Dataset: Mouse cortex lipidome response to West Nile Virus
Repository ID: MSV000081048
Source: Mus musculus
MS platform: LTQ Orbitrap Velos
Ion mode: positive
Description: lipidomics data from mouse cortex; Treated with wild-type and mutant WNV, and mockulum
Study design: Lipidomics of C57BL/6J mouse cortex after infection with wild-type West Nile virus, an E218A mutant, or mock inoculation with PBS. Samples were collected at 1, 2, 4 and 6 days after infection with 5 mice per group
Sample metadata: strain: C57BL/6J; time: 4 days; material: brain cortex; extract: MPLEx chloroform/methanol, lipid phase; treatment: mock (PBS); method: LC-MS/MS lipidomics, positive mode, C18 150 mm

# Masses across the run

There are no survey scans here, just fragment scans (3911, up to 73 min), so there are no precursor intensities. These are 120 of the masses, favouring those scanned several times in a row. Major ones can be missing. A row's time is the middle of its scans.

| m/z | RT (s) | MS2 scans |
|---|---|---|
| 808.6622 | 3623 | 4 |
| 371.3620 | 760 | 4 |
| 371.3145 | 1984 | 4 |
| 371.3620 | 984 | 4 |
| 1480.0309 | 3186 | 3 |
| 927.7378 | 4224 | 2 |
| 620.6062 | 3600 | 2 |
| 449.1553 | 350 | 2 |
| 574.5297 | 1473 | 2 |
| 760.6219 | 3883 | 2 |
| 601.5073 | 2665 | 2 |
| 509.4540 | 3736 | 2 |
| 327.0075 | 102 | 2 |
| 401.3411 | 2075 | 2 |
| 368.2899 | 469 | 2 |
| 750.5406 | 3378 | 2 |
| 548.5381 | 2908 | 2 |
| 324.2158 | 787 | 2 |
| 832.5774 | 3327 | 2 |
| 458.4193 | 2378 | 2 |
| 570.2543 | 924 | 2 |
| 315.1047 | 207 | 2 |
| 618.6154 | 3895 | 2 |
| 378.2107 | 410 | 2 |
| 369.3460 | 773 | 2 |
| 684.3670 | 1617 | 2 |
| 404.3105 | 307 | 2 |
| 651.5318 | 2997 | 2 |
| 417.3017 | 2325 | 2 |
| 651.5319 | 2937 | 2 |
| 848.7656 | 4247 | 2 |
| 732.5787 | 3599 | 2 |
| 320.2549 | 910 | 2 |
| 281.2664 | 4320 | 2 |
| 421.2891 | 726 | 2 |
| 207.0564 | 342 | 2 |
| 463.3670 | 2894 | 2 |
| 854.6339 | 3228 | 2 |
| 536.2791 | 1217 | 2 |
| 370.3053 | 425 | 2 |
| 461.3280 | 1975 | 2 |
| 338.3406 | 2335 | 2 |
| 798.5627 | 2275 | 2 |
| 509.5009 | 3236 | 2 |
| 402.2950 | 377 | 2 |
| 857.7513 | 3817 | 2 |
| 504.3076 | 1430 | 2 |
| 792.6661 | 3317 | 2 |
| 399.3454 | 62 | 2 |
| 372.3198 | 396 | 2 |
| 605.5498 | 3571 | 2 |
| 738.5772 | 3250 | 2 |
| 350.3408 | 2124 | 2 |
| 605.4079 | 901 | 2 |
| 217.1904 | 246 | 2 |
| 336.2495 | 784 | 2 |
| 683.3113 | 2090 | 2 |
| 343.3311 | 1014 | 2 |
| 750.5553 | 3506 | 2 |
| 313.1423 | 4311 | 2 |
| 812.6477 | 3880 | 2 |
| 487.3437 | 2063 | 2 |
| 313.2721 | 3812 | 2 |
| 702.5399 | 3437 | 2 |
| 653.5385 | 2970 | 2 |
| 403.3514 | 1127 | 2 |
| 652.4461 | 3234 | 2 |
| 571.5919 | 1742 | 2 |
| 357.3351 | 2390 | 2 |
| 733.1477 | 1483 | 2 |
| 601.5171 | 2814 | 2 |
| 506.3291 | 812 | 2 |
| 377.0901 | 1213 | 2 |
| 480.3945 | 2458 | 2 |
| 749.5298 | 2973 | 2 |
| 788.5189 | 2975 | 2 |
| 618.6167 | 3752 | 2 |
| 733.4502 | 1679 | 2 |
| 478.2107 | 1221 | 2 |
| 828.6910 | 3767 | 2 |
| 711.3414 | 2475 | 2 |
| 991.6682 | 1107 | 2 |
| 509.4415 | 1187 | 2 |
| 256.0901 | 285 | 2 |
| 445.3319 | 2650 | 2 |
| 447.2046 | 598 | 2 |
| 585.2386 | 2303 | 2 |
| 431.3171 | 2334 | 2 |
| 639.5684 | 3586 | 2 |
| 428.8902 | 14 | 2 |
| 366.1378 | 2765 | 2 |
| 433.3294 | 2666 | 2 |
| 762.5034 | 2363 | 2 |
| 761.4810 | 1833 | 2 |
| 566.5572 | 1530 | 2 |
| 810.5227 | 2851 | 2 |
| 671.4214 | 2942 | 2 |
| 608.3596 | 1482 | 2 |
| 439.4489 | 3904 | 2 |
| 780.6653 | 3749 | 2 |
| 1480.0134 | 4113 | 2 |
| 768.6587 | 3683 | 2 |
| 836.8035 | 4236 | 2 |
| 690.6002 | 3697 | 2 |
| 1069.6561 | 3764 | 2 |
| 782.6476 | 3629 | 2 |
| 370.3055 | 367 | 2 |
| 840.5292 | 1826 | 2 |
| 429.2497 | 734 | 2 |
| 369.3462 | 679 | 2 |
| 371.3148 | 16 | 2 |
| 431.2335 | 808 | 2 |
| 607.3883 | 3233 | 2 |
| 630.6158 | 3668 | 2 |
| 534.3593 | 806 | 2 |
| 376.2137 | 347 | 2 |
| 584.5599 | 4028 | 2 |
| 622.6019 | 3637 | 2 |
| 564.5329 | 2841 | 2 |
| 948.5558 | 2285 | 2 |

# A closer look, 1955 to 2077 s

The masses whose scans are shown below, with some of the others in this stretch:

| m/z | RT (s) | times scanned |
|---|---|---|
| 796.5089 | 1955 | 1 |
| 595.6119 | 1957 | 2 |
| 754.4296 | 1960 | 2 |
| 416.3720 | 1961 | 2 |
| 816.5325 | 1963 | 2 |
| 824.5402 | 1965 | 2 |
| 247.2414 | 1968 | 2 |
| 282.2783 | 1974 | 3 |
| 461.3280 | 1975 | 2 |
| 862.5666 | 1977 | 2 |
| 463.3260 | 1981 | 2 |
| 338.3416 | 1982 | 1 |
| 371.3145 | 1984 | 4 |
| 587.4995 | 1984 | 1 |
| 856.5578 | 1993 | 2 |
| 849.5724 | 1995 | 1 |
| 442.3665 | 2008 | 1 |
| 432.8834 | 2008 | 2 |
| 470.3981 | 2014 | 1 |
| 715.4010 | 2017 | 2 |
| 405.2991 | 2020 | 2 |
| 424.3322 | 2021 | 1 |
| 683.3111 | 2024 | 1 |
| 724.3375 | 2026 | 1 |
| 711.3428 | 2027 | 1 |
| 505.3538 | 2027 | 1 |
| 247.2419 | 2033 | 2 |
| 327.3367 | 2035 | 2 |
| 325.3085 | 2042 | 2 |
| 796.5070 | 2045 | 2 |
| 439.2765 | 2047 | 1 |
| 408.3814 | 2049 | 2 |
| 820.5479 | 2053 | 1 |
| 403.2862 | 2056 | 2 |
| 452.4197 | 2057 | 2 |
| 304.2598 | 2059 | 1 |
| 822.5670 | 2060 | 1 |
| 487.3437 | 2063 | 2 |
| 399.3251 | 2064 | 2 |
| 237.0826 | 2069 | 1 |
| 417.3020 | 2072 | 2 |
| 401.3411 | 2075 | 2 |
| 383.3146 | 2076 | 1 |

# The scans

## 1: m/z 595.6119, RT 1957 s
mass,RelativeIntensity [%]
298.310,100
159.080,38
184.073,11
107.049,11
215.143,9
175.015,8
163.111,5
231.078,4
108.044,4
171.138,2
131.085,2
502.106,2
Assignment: Ion formula probably C38H79N2O2+. (p = 0.53).
Peaks:
107.049 = C7H7O+
163.111 = C11H15O+
298.310 = C19H40NO+

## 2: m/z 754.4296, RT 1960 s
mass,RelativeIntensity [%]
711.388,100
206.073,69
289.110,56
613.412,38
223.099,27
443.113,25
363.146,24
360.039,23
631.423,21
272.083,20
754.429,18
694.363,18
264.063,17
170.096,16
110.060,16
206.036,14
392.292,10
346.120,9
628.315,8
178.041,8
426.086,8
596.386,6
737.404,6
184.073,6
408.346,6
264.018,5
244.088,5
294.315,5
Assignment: Neutral losses: C2H8NO4P to 613.412. By mass alone: 170.096 C12H12N+, 110.060 C6H8NO+.

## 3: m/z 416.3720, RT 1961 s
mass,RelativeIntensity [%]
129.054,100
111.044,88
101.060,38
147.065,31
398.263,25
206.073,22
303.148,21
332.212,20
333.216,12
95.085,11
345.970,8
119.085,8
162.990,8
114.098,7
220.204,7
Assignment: Likely formula C24H46O4 ([M+NH4]+, ion C24H50NO4+). (p = 0.82). Likely class: Fatty Acyls.
Ranked candidates for C24H46O4 [M+NH4]+:
0.07 6-octadecoxy-6-oxohexanoic acid, CCCCCCCCCCCCCCCCCCOC(=O)CCCCC(=O)O
0.07 6-(16-methylheptadecoxy)-6-oxohexanoic acid, CC(C)CCCCCCCCCCCCCCCOC(=O)CCCCC(=O)O
0.06 bis(7-methyloctyl) hexanedioate, CC(C)CCCCCCOC(=O)CCCCC(=O)OCCCCCCC(C)C
0.80 not listed
Peaks:
95.085 = C7H11+
101.060 = C5H9O2+
111.044 = C6H7O2+
119.085 = C9H11+
129.054 = C6H9O3+
147.065 = C6H11O4+

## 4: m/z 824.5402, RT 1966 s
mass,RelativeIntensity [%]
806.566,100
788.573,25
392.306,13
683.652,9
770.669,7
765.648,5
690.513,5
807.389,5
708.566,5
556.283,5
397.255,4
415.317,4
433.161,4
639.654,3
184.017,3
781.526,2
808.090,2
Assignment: The ion is C45H79NO10P+. A better scan would help confirm this. Some main peaks are unassigned, so the spectrum may be mixed.

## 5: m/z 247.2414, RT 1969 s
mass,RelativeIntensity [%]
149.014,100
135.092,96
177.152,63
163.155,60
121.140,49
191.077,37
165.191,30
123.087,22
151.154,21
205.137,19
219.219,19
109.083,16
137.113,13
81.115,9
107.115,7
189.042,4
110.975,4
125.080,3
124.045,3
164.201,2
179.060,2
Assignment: The ion is C18H31+. A better scan would help confirm this. Some main peaks are unassigned, so the spectrum may be mixed.

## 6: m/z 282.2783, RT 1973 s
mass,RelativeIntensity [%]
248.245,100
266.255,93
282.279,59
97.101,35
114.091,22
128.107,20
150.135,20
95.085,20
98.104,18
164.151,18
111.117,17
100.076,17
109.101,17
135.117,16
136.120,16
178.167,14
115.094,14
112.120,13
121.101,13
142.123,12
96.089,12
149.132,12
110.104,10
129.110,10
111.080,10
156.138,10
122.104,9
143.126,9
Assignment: The ion is C18H36NO+. Some main peaks are unassigned, so the spectrum may be mixed.

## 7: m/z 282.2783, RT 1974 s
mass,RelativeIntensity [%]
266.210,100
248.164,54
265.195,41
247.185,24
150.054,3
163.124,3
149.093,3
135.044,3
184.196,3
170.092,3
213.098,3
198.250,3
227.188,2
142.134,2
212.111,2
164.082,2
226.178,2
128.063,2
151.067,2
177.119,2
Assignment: Ion formula probably C18H36NO+. Some main peaks are unassigned, so the spectrum may be mixed.

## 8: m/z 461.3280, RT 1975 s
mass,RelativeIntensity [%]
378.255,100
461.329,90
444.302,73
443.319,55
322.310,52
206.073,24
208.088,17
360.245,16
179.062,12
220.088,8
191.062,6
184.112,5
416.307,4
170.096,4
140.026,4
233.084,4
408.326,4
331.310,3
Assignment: Neutral losses: NH3 to 444.302, H2O to 443.319. Tentative formulas, best first: C28H46ClN2O+, score 0.49.

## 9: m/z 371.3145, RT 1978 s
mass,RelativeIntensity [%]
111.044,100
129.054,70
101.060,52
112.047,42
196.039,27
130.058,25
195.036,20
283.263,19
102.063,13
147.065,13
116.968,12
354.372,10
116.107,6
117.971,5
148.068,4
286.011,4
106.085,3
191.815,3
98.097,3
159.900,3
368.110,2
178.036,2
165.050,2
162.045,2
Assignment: [M+H]+ of C22H42O4; best candidate, uncertain: Di(2-ethylhexyl) adipate, CCCCC(CC)COC(=O)CCCCC(=O)OCC(CC)CCCC. (p = 0.69). Likely class: Fatty Acyls.
Ranked candidates for C22H42O4 [M+H]+:
0.69 Di(2-ethylhexyl) adipate, CCCCC(CC)COC(=O)CCCCC(=O)OCC(CC)CCCC
0.08 Dioctyl adipate, CCCCCCCCOC(=O)CCCCC(=O)OCCCCCCCC
0.23 not listed
Peaks:
101.060 = C5H9O2+
111.044 = C6H7O2+
129.054 = C6H9O3+
147.065 = C6H11O4+
283.263 = C18H35O2+

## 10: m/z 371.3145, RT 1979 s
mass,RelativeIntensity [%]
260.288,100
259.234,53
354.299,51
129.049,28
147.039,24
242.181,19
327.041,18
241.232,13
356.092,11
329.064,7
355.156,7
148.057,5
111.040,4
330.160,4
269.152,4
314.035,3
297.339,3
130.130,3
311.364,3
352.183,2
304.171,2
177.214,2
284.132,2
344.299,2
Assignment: The ion is C22H43O4+. A better scan would help confirm this. Some main peaks are unassigned, so the spectrum may be mixed.

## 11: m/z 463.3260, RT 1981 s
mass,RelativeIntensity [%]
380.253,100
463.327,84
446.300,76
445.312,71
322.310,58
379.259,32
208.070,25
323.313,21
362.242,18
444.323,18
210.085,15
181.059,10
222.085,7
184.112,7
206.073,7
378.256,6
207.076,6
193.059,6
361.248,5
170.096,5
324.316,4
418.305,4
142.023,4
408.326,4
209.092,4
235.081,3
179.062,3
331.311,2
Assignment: Neutral losses: NH3 to 446.300. Tentative formulas, best first: C23H44N4NaO4+, score 0.12.

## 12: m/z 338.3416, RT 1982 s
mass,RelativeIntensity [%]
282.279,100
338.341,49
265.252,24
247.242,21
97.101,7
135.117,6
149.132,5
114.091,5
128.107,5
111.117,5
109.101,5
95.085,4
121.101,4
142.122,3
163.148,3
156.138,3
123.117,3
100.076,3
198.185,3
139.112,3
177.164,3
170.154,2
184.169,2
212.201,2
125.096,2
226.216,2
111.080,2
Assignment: Likely formula C22H43NO ([M+H]+, ion C22H44NO+). (p = 0.95).
Ranked candidates for C22H43NO [M+H]+:
0.12 N-tert-butyloctadec-9-enamide, CCCCCCCCC=CCCCCCCCC(=O)NC(C)(C)C
0.88 not listed
Peaks:
95.085 = C7H11+
97.101 = C7H13+
109.101 = C8H13+
111.117 = C8H15+
114.091 = C6H12NO+
121.101 = C9H13+
128.107 = C7H14NO+
135.117 = C10H15+
149.132 = C11H17+
265.252 = C18H33O+
282.279 = C18H36NO+
338.341 = precursor

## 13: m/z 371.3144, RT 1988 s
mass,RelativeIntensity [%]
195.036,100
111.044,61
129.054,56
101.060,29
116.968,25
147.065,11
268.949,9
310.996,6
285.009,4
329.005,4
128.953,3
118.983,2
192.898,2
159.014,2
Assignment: The ion is C22H43O4+. (p = 0.98).
Peaks:
101.060 = C5H9O2+
111.044 = C6H7O2+
129.054 = C6H9O3+
147.065 = C6H11O4+

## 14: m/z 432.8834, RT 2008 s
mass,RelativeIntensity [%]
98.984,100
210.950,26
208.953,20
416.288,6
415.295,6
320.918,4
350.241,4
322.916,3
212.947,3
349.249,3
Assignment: Likely inorganic or metal-containing ion. (p = 0.80)

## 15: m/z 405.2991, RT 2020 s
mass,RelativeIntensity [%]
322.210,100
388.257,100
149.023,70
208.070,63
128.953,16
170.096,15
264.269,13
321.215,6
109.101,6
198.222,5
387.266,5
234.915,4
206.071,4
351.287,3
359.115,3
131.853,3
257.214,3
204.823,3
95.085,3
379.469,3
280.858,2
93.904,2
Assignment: By mass alone: 170.096 C12H12N+, 109.101 C8H13+.

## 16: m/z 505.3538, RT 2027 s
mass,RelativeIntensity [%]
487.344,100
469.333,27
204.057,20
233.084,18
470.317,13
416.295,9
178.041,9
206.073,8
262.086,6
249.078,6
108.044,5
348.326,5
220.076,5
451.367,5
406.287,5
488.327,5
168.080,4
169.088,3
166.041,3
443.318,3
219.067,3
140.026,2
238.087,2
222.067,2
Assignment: Neutral losses: H2O to 487.344, H2O + NH3 to 470.317, 2 H2O to 469.333. Tentative formulas, best first: C31H45N4O2+, score 0.11.

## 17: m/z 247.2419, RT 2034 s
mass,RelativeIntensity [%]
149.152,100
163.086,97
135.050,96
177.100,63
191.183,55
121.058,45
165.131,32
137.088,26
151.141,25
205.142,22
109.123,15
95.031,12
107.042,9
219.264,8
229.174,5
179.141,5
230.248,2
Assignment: The ion is C18H31+. A better scan would help confirm this. Some main peaks are unassigned, so the spectrum may be mixed.

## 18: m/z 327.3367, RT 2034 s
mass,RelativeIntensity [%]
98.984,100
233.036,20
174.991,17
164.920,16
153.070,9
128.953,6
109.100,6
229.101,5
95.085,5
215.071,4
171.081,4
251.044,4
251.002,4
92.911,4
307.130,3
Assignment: By mass alone: 109.100 C8H13+, 95.085 C7H11+.

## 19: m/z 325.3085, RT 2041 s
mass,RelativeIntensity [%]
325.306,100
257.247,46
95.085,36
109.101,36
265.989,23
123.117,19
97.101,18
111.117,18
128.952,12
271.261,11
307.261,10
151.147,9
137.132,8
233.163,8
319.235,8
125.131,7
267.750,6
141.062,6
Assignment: Ion formula probably C21H41O2+. (p = 0.79).
Peaks:
95.085 = C7H11+
97.101 = C7H13+
109.101 = C8H13+
111.117 = C8H15+
123.117 = C9H15+
125.131 = C9H17+
137.132 = C10H17+
151.147 = C11H19+
257.247 = C16H33O2+
325.306 = precursor

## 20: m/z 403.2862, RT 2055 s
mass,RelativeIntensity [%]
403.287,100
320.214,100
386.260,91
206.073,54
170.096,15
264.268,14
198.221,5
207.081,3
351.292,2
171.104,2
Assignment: Neutral losses: NH3 to 386.260. Tentative formulas, best first: C25H40ClN2+, score 0.53. If right, neutral C25H39ClN2, [M+H]+. If C25H40ClN2+: peaks explained: 386.260 C25H37ClN+, 320.214 C20H31ClN+, 264.268 C18H34N+, 206.073 C12H13ClN+, 198.221 C13H28N+, 170.096 C12H12N+.

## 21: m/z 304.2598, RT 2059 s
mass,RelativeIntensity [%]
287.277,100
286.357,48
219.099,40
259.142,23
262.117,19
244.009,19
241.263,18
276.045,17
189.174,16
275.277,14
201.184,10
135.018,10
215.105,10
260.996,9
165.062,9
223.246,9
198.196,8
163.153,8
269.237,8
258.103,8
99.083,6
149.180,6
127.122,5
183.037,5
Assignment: The ion is C18H35NNaO+. This ion alone may not settle the call.

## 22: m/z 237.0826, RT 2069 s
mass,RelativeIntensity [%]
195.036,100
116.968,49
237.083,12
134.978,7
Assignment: Likely inorganic or metal-containing ion. (p = 0.93)

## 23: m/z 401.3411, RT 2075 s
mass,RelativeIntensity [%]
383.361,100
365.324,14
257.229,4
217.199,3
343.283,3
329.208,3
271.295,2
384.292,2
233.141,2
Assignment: The ion is C27H45O2+. A better scan would help confirm this. Some main peaks are unassigned, so the spectrum may be mixed.

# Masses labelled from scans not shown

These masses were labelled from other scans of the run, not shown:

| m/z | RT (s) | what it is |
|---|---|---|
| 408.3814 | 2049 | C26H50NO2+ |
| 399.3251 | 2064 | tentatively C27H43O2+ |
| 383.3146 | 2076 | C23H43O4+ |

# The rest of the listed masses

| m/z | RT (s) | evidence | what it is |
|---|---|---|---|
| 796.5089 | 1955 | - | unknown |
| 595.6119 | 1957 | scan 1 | tentatively C38H79N2O2+ |
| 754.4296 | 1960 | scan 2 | unknown |
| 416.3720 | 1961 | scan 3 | probably C24H46O4 [M+NH4]+ |
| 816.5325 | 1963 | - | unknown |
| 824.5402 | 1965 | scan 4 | probably C45H79NO10P+ (the spectrum may be mixed) |
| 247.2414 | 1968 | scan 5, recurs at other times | probably C18H31+ (the spectrum may be mixed) (perhaps background, or a peak's tail) |
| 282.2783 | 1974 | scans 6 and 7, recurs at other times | probably C18H36NO+ (the spectrum may be mixed) (perhaps background, or a peak's tail) |
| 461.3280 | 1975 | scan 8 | unknown |
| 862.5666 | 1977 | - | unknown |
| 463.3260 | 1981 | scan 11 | unknown |
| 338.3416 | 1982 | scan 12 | probably C22H43NO [M+H]+ |
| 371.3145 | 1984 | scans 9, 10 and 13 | tentatively Di(2-ethylhexyl) adipate, C22H42O4 [M+H]+, usually a lab contaminant |
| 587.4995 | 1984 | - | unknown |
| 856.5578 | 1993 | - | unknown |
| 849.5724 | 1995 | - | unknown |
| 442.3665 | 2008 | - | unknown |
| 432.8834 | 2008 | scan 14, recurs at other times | probably an inorganic or metal-containing ion (perhaps background, or a peak's tail) |
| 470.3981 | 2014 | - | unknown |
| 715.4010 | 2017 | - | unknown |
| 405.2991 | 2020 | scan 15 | unknown |
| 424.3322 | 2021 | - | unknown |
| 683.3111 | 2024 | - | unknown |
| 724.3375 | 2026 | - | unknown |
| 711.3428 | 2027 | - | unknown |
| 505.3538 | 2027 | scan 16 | unknown |
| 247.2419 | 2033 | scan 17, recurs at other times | probably C18H31+ (the spectrum may be mixed) (perhaps background, or a peak's tail) |
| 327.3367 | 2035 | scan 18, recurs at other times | unknown (perhaps background, or a peak's tail) |
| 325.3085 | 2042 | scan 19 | tentatively C21H41O2+ |
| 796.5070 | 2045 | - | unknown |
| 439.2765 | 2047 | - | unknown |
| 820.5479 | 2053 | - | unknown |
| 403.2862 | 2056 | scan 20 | unknown |
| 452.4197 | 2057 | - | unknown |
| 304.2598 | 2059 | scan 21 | probably C18H35NNaO+ |
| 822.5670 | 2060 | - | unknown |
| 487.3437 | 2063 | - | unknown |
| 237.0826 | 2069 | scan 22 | probably an inorganic or metal-containing ion |
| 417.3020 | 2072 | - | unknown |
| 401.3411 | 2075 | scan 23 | probably C27H45O2+ (the spectrum may be mixed) |